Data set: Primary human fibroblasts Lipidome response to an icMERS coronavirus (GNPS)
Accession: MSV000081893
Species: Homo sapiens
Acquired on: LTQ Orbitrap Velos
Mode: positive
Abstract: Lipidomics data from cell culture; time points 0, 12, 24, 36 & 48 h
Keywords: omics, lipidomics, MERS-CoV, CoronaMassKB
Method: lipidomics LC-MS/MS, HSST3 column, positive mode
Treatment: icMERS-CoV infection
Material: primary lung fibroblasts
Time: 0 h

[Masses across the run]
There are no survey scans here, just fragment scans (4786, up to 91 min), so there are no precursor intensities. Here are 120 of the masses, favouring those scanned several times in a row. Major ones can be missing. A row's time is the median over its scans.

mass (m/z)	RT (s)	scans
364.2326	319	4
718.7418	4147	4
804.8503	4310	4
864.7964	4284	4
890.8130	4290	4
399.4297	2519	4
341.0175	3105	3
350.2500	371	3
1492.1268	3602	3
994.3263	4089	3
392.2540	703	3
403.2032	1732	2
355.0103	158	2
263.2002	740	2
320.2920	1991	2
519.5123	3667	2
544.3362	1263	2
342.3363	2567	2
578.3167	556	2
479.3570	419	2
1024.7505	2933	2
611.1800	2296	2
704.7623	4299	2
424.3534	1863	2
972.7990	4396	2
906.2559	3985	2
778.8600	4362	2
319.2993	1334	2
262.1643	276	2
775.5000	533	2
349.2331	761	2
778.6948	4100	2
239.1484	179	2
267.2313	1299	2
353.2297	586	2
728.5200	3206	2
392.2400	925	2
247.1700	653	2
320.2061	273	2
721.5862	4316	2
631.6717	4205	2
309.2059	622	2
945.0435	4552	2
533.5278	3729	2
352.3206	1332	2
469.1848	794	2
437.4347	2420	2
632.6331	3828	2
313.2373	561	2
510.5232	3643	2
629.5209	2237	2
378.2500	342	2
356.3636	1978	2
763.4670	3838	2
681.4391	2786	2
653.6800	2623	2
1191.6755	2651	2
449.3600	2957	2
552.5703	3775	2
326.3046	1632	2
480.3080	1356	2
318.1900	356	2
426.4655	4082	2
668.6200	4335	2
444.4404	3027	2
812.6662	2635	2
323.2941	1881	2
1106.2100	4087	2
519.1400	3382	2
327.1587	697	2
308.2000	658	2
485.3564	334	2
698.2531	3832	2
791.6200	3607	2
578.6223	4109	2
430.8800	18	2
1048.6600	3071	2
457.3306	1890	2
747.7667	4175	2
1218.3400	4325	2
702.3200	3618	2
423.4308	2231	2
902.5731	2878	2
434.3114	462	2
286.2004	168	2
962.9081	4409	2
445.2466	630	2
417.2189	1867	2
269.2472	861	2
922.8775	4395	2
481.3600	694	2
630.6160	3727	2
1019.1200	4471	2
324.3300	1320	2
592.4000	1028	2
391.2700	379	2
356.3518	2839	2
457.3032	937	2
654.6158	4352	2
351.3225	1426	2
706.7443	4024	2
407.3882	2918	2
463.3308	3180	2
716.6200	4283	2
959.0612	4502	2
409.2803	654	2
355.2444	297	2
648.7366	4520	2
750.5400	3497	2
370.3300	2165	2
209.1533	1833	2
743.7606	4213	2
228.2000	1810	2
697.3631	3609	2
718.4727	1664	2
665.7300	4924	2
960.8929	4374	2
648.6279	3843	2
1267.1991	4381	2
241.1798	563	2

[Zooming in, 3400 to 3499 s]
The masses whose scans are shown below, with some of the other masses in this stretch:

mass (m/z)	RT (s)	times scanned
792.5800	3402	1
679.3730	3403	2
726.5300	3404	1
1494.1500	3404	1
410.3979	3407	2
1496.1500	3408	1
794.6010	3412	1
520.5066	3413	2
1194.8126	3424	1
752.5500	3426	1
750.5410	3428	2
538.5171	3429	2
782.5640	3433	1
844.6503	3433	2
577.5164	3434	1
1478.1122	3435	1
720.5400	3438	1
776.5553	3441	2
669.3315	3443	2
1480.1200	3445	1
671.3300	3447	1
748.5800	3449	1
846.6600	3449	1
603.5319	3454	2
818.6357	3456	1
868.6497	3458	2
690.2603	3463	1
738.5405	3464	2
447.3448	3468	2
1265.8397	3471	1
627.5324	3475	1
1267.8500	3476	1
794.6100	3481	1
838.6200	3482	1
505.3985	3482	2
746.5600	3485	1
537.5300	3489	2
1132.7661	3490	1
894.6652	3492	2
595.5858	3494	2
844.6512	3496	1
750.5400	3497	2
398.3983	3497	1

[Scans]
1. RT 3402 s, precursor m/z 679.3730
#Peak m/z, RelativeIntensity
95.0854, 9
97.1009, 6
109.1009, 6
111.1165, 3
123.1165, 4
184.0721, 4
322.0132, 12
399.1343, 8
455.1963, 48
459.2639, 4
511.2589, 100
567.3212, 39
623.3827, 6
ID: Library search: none. No confident formula. By mass alone: 109.1009 C8H13+, 97.1009 C7H13+, 95.0854 C7H11+.

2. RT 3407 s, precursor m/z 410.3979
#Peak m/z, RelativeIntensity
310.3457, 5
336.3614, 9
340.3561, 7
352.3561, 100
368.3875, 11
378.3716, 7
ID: Tentative composition C26H52NO2+. Confidence 0.90.
Assigned peaks: 378.3716 C25H48NO+ loss of CH4O; 368.3875 C24H50NO+ loss of C2H2O; 352.3561 C23H46NO+ loss of C3H6O; 340.3561 C22H46NO+ loss of C4H6O; 336.3614 C23H46N+ loss of C3H6O2; 310.3457 C21H44N+

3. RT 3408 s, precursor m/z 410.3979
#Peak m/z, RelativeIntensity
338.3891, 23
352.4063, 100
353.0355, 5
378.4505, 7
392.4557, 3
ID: Tentative composition C26H52NO2+. Confidence 0.62.

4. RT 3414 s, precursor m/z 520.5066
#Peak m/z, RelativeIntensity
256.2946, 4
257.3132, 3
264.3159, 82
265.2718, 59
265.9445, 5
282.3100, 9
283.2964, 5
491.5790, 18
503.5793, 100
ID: Ion formula C34H66NO2+; adduct and structure open. This scan alone may not settle the call. Much of the strong signal is not assigned to this ion.

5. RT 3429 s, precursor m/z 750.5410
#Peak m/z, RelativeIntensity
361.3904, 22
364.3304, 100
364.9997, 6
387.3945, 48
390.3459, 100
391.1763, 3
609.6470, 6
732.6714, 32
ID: Ion formula C43H77NO7P+; adduct and structure open. Confidence 0.97. Likely class: Glycerophospholipids. This scan alone may not settle the call.
Assigned peaks: 387.3945 C28H51+

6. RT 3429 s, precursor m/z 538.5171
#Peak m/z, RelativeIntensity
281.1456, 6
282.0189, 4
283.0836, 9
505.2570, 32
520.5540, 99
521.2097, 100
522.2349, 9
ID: Tentative composition C34H68NO3+. This scan alone may not settle the call. Much of the strong signal is not assigned to this ion.

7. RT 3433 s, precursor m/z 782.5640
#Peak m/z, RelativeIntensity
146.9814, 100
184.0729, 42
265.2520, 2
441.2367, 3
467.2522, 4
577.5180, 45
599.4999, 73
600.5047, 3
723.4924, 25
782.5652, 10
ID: [M+Na]+ of PC 34:1, C42H82NO8P. Confidence 0.97.
Assigned peaks: 782.5652 precursor; 723.4924 C39H73NaO8P+ loss of C3H9N; 467.2522 C23H41NaO6P+; 146.9814 C2H5NaO4P+

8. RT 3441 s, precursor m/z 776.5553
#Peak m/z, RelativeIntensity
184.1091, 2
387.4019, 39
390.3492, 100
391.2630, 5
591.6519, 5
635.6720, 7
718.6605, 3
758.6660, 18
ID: Ion formula C45H79NO7P+; adduct and structure open. Confidence 0.98. Likely class: Glycerophospholipids. This scan alone may not settle the call.

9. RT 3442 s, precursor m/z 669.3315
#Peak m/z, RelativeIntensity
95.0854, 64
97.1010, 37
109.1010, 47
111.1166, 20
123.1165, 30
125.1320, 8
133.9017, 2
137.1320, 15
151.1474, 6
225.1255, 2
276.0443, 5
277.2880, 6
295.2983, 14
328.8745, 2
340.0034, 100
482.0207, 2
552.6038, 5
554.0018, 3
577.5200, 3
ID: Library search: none. No confident formula. By mass alone: 137.1320 C10H17+, 125.1320 C9H17+, 123.1165 C9H15+, 111.1166 C8H15+, 109.1010 C8H13+, 97.1010 C7H13+, 95.0854 C7H11+.

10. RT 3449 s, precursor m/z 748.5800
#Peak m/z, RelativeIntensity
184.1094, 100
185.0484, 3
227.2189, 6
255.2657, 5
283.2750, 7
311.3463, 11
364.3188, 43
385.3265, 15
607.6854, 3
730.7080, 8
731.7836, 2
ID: Tentative composition C41H83NO8P+. This scan alone may not settle the call. Confidence 0.57.
Assigned peaks: 364.3188 C23H42NO2+; 255.2657 C17H35O+; 184.1094 C6H19NO3P+

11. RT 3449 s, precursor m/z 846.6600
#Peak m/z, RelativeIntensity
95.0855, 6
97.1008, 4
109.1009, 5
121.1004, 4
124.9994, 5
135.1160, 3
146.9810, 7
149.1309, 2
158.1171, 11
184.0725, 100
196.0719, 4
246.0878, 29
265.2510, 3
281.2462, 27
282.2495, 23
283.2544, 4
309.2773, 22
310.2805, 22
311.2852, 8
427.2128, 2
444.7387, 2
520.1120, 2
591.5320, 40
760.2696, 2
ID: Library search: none. No confident formula. By mass alone: 109.1009 C8H13+, 95.0855 C7H11+.

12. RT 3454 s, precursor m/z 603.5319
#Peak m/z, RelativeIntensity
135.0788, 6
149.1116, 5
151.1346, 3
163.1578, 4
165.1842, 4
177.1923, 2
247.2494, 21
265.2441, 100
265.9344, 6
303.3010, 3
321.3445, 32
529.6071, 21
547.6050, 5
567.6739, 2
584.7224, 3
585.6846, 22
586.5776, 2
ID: Tentative composition C39H71O4+. This scan alone may not settle the call.

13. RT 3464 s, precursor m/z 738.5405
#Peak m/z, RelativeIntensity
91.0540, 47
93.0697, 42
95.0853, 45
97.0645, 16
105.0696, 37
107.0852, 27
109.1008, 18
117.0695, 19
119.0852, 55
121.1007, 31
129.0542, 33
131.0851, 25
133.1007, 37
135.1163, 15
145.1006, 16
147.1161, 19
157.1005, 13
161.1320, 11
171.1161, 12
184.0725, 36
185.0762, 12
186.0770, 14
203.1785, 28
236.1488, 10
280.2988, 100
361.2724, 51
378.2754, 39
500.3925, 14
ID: Ion formula C42H77NO7P+; adduct and structure open. Confidence 1.00. Likely class: Glycerophospholipids.
Assigned peaks: 361.2724 C23H37O3+; 280.2988 C19H38N+; 203.1785 C15H23+; 186.0770 C8H12NO4+; 184.0725 C5H15NO4P+; 171.1161 C13H15+; 161.1320 C12H17+; 157.1005 C12H13+; 147.1161 C11H15+; 145.1006 C11H13+; 135.1163 C10H15+; 133.1007 C10H13+; 131.0851 C10H11+; 129.0542 C6H9O3+; 121.1007 C9H13+; 119.0852 C9H11+; 117.0695 C9H9+; 109.1008 C8H13+; 107.0852 C8H11+; 105.0696 C8H9+; 97.0645 C6H9O+; 95.0853 C7H11+; 93.0697 C7H9+; 91.0540 C7H7+

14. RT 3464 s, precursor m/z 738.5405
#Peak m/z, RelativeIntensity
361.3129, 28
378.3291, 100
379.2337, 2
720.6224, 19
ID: Ion formula C42H77NO7P+; adduct and structure open. Confidence 0.98. Likely class: Glycerophospholipids. This scan alone may not settle the call.

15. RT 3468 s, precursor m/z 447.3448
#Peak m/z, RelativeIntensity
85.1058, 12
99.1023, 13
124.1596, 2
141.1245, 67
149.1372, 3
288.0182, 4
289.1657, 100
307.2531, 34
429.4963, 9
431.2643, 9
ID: Tentative composition C28H47O4+. This scan alone may not settle the call. Much of the strong signal is not assigned to this ion.

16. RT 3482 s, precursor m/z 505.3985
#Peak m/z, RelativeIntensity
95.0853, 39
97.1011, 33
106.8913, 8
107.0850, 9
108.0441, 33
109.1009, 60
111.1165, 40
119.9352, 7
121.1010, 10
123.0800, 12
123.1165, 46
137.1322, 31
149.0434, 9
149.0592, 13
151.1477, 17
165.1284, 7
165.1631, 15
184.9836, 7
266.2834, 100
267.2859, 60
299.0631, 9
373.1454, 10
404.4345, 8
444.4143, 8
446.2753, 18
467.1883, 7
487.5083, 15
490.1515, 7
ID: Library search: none. No confident formula. By mass alone: 165.1284 C11H17O+, 151.1477 C11H19+, 137.1322 C10H17+, 123.1165 C9H15+, 121.1010 C9H13+, 111.1165 C8H15+, 109.1009 C8H13+, 97.1011 C7H13+, 95.0853 C7H11+.

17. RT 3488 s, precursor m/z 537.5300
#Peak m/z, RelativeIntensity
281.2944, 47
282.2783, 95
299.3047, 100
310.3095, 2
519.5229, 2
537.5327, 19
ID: Tentatively N-[2-(hexadecanoylamino)ethyl]hexadecanamide, CCCCCCCCCCCCCCCC(=O)NCCNC(=O)CCCCCCCCCCCCCCC or a related isomer (C34H68N2O2, [M+H]+). Confidence 0.51. Likely class: Fatty Acyls.
Possible structures for C34H68N2O2 [M+H]+ (probability): N-[2-(hexadecanoylamino)ethyl]hexadecanamide, CCCCCCCCCCCCCCCC(=O)NCCNC(=O)CCCCCCCCCCCCCCC: 0.42; 2-hexyl-N-[2-(2-hexyldecanoylamino)ethyl]decanamide, CCCCCCCCC(CCCCCC)C(=O)NCCNC(=O)C(CCCCCC)CCCCCCCC: 0.04; not listed: 0.54
Assigned peaks: 537.5327 precursor; 299.3047 C18H39N2O+; 282.2783 C18H36NO+; 281.2944 C18H37N2+

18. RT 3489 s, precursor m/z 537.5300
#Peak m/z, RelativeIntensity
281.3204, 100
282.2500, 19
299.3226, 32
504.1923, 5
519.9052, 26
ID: Tentatively N-[2-(hexadecanoylamino)ethyl]hexadecanamide, CCCCCCCCCCCCCCCC(=O)NCCNC(=O)CCCCCCCCCCCCCCC or a related isomer (C34H68N2O2, [M+H]+). Confidence 0.68. Likely class: Fatty Acyls. This scan alone may not settle the call.
Assigned peaks: 281.3204 C20H41+

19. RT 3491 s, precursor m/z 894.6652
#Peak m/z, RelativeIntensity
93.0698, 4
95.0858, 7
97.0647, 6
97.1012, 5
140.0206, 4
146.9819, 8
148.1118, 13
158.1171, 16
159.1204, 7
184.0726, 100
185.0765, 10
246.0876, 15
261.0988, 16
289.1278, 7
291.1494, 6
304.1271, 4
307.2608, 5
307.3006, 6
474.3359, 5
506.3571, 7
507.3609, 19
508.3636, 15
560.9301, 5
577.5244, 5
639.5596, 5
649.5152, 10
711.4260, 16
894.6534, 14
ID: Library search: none. No confident formula. By mass alone: 148.1118 C10H14N+, 95.0858 C7H11+.

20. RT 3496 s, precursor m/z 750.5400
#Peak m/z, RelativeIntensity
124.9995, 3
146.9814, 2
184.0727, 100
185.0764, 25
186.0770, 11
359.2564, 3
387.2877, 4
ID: Tentative composition C43H77NO7P+. Confidence 0.82. Likely class: Glycerophospholipids.
Assigned peaks: 387.2877 C25H39O3+; 184.0727 C5H15NO4P+

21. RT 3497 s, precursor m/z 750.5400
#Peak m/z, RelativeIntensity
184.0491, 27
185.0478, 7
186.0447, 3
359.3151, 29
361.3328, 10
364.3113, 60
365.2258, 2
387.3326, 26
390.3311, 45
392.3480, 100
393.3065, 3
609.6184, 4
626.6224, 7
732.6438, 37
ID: Tentative composition C43H77NO7P+. Confidence 0.81. Likely class: Glycerophospholipids. This scan alone may not settle the call.
Assigned peaks: 392.3480 C25H46NO2+; 359.3151 C21H43O4+

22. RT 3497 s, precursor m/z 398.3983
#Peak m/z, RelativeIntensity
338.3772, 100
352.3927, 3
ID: C25H52NO2+; most likely C25H51NO2 as [M+H]+. No structure assigned. Confidence 0.97.
Assigned peaks: 338.3772 C23H48N+ loss of C2H4O2

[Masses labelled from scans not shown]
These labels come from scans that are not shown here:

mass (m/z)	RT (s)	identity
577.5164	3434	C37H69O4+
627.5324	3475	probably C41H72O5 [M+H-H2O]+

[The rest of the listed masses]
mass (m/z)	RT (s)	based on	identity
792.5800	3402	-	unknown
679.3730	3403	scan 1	unknown
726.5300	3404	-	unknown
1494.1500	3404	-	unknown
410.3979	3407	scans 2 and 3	tentatively C26H52NO2+
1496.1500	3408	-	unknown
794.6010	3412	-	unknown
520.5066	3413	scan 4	probably C34H66NO2+ (the spectrum may be mixed)
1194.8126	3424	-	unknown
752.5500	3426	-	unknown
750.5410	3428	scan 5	probably C43H77NO7P+
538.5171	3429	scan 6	tentatively C34H68NO3+ (the spectrum may be mixed)
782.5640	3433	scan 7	PC 34:1, C42H82NO8P [M+Na]+
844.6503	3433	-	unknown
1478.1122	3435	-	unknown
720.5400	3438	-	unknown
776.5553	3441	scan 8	probably C45H79NO7P+
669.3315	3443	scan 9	unknown
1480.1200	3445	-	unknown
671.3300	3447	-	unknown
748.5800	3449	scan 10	tentatively C41H83NO8P+
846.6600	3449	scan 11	unknown
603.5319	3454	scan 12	tentatively C39H71O4+
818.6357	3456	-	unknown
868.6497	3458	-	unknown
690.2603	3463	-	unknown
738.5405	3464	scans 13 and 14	C42H77NO7P+
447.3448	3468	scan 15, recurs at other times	tentatively C28H47O4+ (the spectrum may be mixed) (perhaps background, or a peak's tail)
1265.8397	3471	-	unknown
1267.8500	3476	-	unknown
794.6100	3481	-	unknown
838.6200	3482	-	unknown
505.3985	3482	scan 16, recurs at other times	unknown (perhaps background, or a peak's tail)
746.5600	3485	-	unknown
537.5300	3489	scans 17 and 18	tentatively N-[2-(hexadecanoylamino)ethyl]hexadecanamide or an isomer, C34H68N2O2 [M+H]+, usually a lab contaminant
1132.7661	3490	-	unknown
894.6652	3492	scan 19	unknown
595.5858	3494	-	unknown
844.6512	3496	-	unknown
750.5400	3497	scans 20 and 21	tentatively C43H77NO7P+
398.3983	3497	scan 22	probably C25H51NO2 [M+H]+